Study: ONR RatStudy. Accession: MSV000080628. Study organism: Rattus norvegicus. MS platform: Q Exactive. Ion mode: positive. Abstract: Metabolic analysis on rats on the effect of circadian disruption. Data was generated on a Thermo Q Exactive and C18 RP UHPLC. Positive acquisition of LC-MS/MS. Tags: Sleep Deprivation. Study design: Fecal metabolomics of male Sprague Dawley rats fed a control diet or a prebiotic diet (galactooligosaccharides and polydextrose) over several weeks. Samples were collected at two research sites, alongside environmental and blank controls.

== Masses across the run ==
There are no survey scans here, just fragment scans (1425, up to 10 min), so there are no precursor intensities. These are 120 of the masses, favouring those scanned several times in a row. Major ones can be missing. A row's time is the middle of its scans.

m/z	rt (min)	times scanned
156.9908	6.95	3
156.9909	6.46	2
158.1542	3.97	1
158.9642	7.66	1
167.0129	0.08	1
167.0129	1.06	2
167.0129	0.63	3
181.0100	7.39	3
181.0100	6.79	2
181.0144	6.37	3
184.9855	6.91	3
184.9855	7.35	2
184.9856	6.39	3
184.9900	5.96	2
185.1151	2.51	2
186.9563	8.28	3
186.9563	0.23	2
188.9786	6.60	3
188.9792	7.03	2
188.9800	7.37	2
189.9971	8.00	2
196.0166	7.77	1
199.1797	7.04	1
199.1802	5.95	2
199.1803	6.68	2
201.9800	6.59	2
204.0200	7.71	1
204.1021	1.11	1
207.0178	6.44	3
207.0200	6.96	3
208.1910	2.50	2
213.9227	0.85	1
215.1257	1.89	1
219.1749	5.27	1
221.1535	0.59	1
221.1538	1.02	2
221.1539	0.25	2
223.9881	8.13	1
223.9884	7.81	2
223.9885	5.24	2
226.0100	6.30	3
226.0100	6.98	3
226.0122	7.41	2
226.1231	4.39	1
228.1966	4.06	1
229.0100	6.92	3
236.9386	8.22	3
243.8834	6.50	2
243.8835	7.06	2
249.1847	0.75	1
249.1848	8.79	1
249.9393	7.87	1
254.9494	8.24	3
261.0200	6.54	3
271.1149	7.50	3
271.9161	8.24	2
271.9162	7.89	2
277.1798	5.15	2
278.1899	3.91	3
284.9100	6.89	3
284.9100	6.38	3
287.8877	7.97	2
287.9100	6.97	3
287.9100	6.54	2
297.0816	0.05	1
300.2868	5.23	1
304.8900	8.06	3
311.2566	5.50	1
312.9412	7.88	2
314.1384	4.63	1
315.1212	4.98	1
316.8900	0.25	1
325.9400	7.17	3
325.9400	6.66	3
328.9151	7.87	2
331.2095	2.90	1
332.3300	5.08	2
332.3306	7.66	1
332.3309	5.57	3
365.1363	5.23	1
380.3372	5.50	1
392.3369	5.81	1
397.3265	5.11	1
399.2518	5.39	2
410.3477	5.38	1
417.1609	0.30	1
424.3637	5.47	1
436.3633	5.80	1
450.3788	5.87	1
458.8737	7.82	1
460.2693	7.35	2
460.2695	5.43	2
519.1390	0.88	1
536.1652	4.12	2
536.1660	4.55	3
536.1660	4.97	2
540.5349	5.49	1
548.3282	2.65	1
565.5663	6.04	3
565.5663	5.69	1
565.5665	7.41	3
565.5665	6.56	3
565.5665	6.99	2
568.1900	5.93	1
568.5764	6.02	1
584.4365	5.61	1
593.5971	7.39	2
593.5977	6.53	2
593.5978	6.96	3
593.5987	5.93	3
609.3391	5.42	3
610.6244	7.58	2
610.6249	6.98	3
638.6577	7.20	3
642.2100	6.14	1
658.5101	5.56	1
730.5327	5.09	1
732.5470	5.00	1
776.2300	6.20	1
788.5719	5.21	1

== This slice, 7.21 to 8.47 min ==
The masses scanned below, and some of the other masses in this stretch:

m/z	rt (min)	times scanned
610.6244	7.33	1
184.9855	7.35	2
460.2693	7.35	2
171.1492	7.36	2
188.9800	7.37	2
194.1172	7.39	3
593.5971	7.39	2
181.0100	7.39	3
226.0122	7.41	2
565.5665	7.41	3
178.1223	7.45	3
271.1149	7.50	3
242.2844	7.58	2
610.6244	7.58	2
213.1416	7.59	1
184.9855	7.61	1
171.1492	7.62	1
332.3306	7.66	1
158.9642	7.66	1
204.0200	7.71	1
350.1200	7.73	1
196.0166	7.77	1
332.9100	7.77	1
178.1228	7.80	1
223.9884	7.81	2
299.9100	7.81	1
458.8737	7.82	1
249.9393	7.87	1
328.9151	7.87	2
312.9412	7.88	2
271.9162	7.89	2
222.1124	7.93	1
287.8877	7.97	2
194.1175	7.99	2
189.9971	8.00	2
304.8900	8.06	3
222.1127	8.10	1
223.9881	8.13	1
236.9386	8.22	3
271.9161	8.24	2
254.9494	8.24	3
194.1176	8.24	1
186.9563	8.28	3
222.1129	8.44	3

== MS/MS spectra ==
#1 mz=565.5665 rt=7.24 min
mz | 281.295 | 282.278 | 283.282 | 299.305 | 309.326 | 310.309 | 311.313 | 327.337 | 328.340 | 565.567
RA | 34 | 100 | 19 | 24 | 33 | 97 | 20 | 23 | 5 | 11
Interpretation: Likely N-[2-(hexadecanoylamino)ethyl]octadecanamide, CCCCCCCCCCCCCCCCCC(=O)NCCNC(=O)CCCCCCCCCCCCCCC or a close isomer (C36H72N2O2, [M+H]+).
Annotated peaks:
  565.567: precursor
  327.337: C20H43N2O+
  310.309: C20H40NO+
  309.326: C20H41N2+
  299.305: C18H39N2O+
  282.278: C18H36NO+
  281.295: C18H37N2+

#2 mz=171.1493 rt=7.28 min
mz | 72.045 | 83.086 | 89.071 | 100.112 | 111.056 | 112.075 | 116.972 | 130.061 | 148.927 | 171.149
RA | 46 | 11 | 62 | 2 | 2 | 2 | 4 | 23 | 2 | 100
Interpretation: Ion C9H19N2O+, likely [M+H]+ of C9H18N2O; structure open.
Annotated peaks:
  171.149: precursor
  100.112: C6H14N+ (loss of C3H5NO)
  89.071: C3H9N2O+ (loss of C6H10)
  83.086: C6H11+ (loss of C3H8N2O)
  72.045: C3H6NO+ (loss of C6H13N)

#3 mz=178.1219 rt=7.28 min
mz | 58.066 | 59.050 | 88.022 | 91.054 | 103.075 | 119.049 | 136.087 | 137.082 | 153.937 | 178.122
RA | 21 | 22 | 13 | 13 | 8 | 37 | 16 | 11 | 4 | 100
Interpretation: Composition C11H16NO+; not identified further.
Annotated peaks:
  178.122: precursor
  119.049: C8H7O+ (loss of C3H9N)
  91.054: C7H7+ (loss of C4H9NO)
  59.050: C3H7O+
  58.066: C3H8N+
Candidates for C11H16NO [M]+, with the chance of each:
  (2-formylphenyl)methyl-trimethylazanium, C[N+](C)(C)Cc1ccccc1C=O (18%)
  (3-formylphenyl)methyl-trimethylazanium, C[N+](C)(C)Cc1cccc(C=O)c1 (10%)
  trimethyl(phenacyl)azanium, C[N+](C)(C)CC(=O)c1ccccc1 (8%)
  (4-formylphenyl)methyl-trimethylazanium, C[N+](C)(C)Cc1ccc(C=O)cc1 (5%)
  not listed (59%)

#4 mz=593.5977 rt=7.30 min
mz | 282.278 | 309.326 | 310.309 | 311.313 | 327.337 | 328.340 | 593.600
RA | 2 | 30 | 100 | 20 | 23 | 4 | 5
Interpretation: Likely CCCCCCCCCCCCCCCCCC(=O)NCCNC(=O)CCCCCCCCCCCCCCCCC or a close isomer (C38H76N2O2, [M+H]+).
Annotated peaks:
  593.600: precursor
  327.337: C20H43N2O+
  310.309: C20H40NO+
  309.326: C20H41N2+

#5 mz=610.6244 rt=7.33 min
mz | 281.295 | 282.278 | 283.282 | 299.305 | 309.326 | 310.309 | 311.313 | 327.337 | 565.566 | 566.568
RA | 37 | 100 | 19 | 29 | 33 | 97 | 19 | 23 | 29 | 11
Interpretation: Appears at about the same time as scan 4, and together they fit one molecule, C38H76N2O2, as [M+H]+ there and [M+NH4]+ here. That would make the ion C38H80N3O2+.
Annotated peaks:
  565.566: C36H73N2O2+ (loss of C2H7N)
  327.337: C20H43N2O+
  310.309: C20H40NO+
  309.326: C20H41N2+
  299.305: C18H39N2O+
  282.278: C18H36NO+
  281.295: C18H37N2+

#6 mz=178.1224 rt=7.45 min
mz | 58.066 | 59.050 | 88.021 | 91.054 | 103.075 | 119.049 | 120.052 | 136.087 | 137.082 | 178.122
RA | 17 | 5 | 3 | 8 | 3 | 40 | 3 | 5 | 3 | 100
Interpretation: Composition C11H16NO+; not identified further.
Annotated peaks:
  178.122: precursor
  119.049: C8H7O+ (loss of C3H9N)
  91.054: C7H7+ (loss of C4H9NO)
  59.050: C3H7O+
  58.066: C3H8N+
Candidates for C11H16NO [M]+, with the chance of each:
  (2-formylphenyl)methyl-trimethylazanium, C[N+](C)(C)Cc1ccccc1C=O (8%)
  (3-formylphenyl)methyl-trimethylazanium, C[N+](C)(C)Cc1cccc(C=O)c1 (5%)
  not listed (87%)

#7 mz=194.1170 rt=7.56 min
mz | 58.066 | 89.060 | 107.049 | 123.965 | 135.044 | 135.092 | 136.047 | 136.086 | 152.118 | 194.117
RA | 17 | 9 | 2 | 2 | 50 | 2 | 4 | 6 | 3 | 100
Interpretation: Composition C11H16NO2+; not identified further.
Annotated peaks:
  194.117: precursor
  135.044: C8H7O2+ (loss of C3H9N)
  107.049: C7H7O+ (loss of C4H9NO)
  58.066: C3H8N+
Candidates for C11H16NO2 [M]+, with the chance of each:
  (4-carboxyphenyl)methyl-trimethylazanium, C[N+](C)(C)Cc1ccc(C(=O)O)cc1 (41%)
  not listed (59%)

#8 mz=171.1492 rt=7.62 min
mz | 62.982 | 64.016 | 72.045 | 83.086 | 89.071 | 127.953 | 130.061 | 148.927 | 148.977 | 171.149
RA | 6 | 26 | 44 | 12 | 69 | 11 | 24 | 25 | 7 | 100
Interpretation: Ion C9H19N2O+, likely [M+H]+ of C9H18N2O; structure open.
Annotated peaks:
  171.149: precursor
  89.071: C3H9N2O+ (loss of C6H10)
  83.086: C6H11+ (loss of C3H8N2O)
  72.045: C3H6NO+ (loss of C6H13N)
Candidates for C9H18N2O [M+H]+, with the chance of each:
  3-Cyclohexyl-1,1-dimethylurea, CN(C)C(=O)NC1CCCCC1 (16%)
  not listed (84%)

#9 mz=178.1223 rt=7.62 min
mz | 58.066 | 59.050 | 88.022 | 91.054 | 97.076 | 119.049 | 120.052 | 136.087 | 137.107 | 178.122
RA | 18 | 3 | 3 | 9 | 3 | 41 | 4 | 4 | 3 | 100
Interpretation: Composition C11H16NO+; not identified further.
Annotated peaks:
  178.122: precursor
  119.049: C8H7O+ (loss of C3H9N)
  91.054: C7H7+ (loss of C4H9NO)
  59.050: C3H7O+
  58.066: C3H8N+
Candidates for C11H16NO [M]+, with the chance of each:
  (2-formylphenyl)methyl-trimethylazanium, C[N+](C)(C)Cc1ccccc1C=O (8%)
  (3-formylphenyl)methyl-trimethylazanium, C[N+](C)(C)Cc1cccc(C=O)c1 (5%)
  not listed (87%)

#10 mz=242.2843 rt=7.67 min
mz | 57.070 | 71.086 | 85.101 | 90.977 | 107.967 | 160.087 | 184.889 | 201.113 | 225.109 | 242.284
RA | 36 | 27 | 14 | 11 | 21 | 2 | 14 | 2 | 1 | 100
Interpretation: Composition C16H36N+; not identified further.
Annotated peaks:
  242.284: precursor
  85.101: C6H13+
  71.086: C5H11+
  57.070: C4H9+

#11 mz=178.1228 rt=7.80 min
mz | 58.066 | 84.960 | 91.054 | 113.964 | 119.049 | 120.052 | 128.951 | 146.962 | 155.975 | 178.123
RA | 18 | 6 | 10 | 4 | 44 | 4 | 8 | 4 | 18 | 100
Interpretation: Composition C11H16NO+; not identified further.
Annotated peaks:
  178.123: precursor
  119.049: C8H7O+ (loss of C3H9N)
  91.054: C7H7+ (loss of C4H9NO)
  58.066: C3H8N+
Candidates for C11H16NO [M]+, with the chance of each:
  (2-formylphenyl)methyl-trimethylazanium, C[N+](C)(C)Cc1ccccc1C=O (27%)
  trimethyl(phenacyl)azanium, C[N+](C)(C)CC(=O)c1ccccc1 (17%)
  (3-formylphenyl)methyl-trimethylazanium, C[N+](C)(C)Cc1cccc(C=O)c1 (11%)
  (4-formylphenyl)methyl-trimethylazanium, C[N+](C)(C)Cc1ccc(C=O)cc1 (7%)
  not listed (38%)

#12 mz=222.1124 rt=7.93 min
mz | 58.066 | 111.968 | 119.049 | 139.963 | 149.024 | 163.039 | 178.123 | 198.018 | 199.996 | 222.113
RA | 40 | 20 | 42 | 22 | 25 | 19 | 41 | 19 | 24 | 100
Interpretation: Composition C12H16NO3+; not identified further.
Annotated peaks:
  222.113: precursor
  178.123: C11H16NO+ (loss of CO2)
  163.039: C9H7O3+ (loss of C3H9N)
  149.024: C8H5O3+ (loss of C4H11N)
  119.049: C8H7O+
  58.066: C3H8N+

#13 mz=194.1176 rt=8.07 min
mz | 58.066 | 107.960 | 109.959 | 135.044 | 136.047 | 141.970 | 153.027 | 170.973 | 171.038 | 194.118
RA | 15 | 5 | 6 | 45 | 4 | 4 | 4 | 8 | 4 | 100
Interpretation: Composition C11H16NO2+; not identified further.
Annotated peaks:
  194.118: precursor
  135.044: C8H7O2+ (loss of C3H9N)
  58.066: C3H8N+
Candidates, with the chance of each:
  4-[2-(methylamino)propyl]benzoic acid, CNC(C)Cc1ccc(C(=O)O)cc1 as [M+H]+ (6%)
  3,4-Methylenedioxy-N-methylamphetamine (MDMA), CNC(C)Cc1ccc2c(c1)OCO2 as [M+H]+ (6%)
  (4-carboxyphenyl)methyl-trimethylazanium, C[N+](C)(C)Cc1ccc(C(=O)O)cc1 as [M]+ (5%)
  not listed (83%)

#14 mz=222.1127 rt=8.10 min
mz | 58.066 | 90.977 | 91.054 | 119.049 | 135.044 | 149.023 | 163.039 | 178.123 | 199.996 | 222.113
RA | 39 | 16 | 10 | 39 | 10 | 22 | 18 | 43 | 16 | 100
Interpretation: Composition C12H16NO3+; not identified further.
Annotated peaks:
  222.113: precursor
  178.123: C11H16NO+ (loss of CO2)
  163.039: C9H7O3+ (loss of C3H9N)
  149.023: C8H5O3+ (loss of C4H11N)
  135.044: C8H7O2+ (loss of C4H9NO)
  119.049: C8H7O+
  91.054: C7H7+
  58.066: C3H8N+
Candidates for C12H16NO3 [M]+, with the chance of each:
  C[N+](C)(C)CC(=O)c1ccc(C(=O)O)cc1 (in silico) (9%)
  C[N+](C)(C)C(C(=O)O)C(=O)c1ccccc1 (in silico) (7%)
  not listed (84%)

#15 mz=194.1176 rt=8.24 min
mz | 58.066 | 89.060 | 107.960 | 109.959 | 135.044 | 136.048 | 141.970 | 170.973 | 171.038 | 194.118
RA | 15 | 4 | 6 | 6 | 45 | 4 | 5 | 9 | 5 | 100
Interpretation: Composition C11H16NO2+; not identified further.
Annotated peaks:
  194.118: precursor
  135.044: C8H7O2+ (loss of C3H9N)
  58.066: C3H8N+
Candidates, with the chance of each:
  4-[2-(methylamino)propyl]benzoic acid, CNC(C)Cc1ccc(C(=O)O)cc1 as [M+H]+ (6%)
  3,4-Methylenedioxy-N-methylamphetamine (MDMA), CNC(C)Cc1ccc2c(c1)OCO2 as [M+H]+ (6%)
  (4-carboxyphenyl)methyl-trimethylazanium, C[N+](C)(C)Cc1ccc(C(=O)O)cc1 as [M]+ (5%)
  not listed (83%)

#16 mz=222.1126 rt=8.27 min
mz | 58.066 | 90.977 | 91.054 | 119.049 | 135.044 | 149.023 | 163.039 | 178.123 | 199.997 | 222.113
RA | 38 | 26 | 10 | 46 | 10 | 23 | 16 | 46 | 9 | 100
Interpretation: Composition C12H16NO3+; not identified further.
Annotated peaks:
  222.113: precursor
  178.123: C11H16NO+ (loss of CO2)
  163.039: C9H7O3+ (loss of C3H9N)
  149.023: C8H5O3+ (loss of C4H11N)
  135.044: C8H7O2+ (loss of C4H9NO)
  119.049: C8H7O+
  91.054: C7H7+
  58.066: C3H8N+
Candidates for C12H16NO3 [M]+, with the chance of each:
  C[N+](C)(C)CC(=O)c1ccc(C(=O)O)cc1 (in silico) (9%)
  C[N+](C)(C)C(C(=O)O)C(=O)c1ccccc1 (in silico) (7%)
  not listed (84%)

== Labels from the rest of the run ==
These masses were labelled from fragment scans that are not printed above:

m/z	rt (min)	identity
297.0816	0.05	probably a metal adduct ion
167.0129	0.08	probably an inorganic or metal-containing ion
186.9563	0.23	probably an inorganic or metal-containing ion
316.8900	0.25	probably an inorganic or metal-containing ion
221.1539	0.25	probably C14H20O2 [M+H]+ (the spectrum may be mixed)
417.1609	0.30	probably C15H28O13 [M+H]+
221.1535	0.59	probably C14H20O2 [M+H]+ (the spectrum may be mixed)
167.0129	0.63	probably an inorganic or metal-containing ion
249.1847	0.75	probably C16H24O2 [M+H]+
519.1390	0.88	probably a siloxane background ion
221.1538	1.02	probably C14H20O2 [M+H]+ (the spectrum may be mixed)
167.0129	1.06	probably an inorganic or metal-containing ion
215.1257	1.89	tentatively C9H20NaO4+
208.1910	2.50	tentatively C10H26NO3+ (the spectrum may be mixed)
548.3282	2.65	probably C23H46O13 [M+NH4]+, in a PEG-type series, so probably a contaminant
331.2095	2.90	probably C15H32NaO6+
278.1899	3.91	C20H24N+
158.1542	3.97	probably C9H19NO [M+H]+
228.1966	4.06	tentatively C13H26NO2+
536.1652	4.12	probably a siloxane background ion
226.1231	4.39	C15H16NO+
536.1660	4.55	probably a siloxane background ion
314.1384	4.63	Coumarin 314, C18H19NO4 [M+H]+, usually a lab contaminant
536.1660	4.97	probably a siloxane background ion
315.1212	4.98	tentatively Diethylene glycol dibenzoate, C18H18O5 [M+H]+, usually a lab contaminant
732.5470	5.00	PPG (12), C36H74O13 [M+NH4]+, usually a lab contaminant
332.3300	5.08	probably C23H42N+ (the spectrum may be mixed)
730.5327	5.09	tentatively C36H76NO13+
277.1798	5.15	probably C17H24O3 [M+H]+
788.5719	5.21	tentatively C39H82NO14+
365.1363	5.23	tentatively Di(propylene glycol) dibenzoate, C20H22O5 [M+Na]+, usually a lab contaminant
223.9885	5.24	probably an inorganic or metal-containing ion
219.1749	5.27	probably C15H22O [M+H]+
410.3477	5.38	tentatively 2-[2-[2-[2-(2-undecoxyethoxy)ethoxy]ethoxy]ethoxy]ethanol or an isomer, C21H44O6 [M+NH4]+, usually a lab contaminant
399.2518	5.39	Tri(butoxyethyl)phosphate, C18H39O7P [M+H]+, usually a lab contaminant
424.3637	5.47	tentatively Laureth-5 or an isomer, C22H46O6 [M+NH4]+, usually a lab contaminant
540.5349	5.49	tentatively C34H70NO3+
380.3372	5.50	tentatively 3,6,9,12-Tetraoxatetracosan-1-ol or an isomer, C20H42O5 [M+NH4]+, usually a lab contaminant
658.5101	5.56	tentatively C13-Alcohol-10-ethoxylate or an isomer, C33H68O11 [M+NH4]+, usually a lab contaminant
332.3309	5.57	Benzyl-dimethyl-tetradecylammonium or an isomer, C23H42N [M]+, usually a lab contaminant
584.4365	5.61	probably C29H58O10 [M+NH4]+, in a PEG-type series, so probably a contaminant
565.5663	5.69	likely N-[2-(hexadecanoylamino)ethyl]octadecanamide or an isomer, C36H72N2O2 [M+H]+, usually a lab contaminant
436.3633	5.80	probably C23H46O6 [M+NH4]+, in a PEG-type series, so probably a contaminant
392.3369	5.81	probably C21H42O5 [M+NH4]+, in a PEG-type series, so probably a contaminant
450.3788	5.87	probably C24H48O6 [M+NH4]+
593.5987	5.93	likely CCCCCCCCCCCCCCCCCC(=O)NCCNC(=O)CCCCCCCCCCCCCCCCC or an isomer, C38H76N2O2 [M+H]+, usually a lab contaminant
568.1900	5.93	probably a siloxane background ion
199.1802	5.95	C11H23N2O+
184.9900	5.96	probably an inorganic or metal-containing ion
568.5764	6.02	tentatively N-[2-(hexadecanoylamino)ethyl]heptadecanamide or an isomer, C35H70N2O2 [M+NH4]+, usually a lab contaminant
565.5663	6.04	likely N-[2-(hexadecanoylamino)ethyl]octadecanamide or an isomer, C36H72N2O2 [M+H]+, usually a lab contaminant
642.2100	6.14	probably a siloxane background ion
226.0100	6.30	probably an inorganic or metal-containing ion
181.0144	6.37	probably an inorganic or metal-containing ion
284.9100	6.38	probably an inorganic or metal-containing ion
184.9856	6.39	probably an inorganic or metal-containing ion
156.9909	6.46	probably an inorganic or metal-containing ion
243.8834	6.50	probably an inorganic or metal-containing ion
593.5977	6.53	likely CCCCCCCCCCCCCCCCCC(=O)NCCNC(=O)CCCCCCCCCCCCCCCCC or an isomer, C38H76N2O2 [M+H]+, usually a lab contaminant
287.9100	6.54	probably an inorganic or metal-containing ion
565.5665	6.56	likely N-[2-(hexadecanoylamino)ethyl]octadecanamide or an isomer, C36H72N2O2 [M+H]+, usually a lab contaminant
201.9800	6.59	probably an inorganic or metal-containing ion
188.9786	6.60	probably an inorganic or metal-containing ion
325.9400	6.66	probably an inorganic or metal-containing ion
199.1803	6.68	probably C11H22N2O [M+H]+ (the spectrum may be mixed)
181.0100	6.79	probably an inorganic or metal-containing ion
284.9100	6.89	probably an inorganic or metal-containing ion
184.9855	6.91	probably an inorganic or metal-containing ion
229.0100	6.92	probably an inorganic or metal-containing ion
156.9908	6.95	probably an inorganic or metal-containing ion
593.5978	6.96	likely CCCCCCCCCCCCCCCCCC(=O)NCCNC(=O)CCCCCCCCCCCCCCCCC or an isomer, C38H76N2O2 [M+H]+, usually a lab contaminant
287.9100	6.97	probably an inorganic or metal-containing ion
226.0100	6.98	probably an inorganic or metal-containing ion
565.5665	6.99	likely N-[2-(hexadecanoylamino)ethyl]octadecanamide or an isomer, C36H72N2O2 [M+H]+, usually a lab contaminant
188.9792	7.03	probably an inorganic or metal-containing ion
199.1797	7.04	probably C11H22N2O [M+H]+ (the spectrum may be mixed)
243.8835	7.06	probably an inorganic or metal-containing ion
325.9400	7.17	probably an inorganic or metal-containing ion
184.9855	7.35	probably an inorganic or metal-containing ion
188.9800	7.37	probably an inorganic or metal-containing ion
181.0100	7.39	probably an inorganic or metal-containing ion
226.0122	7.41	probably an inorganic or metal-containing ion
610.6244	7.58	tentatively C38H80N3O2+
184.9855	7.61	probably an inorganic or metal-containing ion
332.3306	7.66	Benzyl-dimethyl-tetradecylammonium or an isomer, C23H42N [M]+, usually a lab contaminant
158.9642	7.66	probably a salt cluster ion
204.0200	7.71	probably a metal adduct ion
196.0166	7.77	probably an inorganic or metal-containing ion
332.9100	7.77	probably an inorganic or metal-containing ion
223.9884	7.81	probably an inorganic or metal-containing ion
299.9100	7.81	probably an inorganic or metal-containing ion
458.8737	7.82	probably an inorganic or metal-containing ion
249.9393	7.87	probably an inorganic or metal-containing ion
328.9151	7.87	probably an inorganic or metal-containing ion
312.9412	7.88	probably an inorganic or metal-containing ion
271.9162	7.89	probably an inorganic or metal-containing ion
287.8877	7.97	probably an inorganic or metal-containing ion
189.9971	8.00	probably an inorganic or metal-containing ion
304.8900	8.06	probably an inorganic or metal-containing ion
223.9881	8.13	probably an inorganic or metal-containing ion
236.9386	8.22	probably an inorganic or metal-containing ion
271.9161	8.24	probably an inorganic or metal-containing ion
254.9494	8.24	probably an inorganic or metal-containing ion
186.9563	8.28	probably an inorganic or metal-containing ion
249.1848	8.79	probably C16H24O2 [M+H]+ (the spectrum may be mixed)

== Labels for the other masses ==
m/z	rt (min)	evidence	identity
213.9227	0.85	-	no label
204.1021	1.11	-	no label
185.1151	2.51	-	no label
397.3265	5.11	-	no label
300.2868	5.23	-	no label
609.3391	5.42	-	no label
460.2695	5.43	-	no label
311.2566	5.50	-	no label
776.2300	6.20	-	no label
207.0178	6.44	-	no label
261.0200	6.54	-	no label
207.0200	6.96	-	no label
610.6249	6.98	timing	probably [M+NH4]+ of the molecule that gives 593.5978 (C38H76N2O2), usually a lab contaminant
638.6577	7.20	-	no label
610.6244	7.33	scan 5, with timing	probably [M+NH4]+ of the molecule that gives 593.5971 (C38H76N2O2), usually a lab contaminant
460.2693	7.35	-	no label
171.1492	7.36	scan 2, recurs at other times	probably C9H18N2O [M+H]+ (perhaps background, or a peak's tail)
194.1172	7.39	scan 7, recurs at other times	C11H16NO2+ (perhaps background, or a peak's tail)
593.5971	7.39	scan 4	likely CCCCCCCCCCCCCCCCCC(=O)NCCNC(=O)CCCCCCCCCCCCCCCCC or an isomer, C38H76N2O2 [M+H]+, usually a lab contaminant
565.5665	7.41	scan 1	likely N-[2-(hexadecanoylamino)ethyl]octadecanamide or an isomer, C36H72N2O2 [M+H]+, usually a lab contaminant
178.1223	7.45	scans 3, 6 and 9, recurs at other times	C11H16NO+ (perhaps background, or a peak's tail)
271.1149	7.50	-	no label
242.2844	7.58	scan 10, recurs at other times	C16H36N+ (perhaps background, or a peak's tail)
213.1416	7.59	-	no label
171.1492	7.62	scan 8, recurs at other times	probably C9H18N2O [M+H]+ (perhaps background, or a peak's tail)
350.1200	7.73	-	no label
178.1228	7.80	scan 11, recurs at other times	C11H16NO+ (perhaps background, or a peak's tail)
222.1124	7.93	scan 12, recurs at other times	C12H16NO3+ (perhaps background, or a peak's tail)
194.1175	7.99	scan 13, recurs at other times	C11H16NO2+ (perhaps background, or a peak's tail)
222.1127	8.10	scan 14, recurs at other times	C12H16NO3+ (perhaps background, or a peak's tail)
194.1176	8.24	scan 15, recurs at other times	C11H16NO2+ (perhaps background, or a peak's tail)
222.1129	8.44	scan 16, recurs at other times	C12H16NO3+ (perhaps background, or a peak's tail)

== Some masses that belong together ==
- At 6.96 min, 2 masses probably come from one molecule, likely CCCCCCCCCCCCCCCCCC(=O)NCCNC(=O)CCCCCCCCCCCCCCCCC or an isomer (C38H76N2O2), usually a lab contaminant: 593.5978 [M+H]+ and 610.6249 [M+NH4]+.
- At 7.39 min, 2 masses probably come from one molecule, likely CCCCCCCCCCCCCCCCCC(=O)NCCNC(=O)CCCCCCCCCCCCCCCCC or an isomer (C38H76N2O2), usually a lab contaminant: 593.5971 [M+H]+ and 610.6244 [M+NH4]+.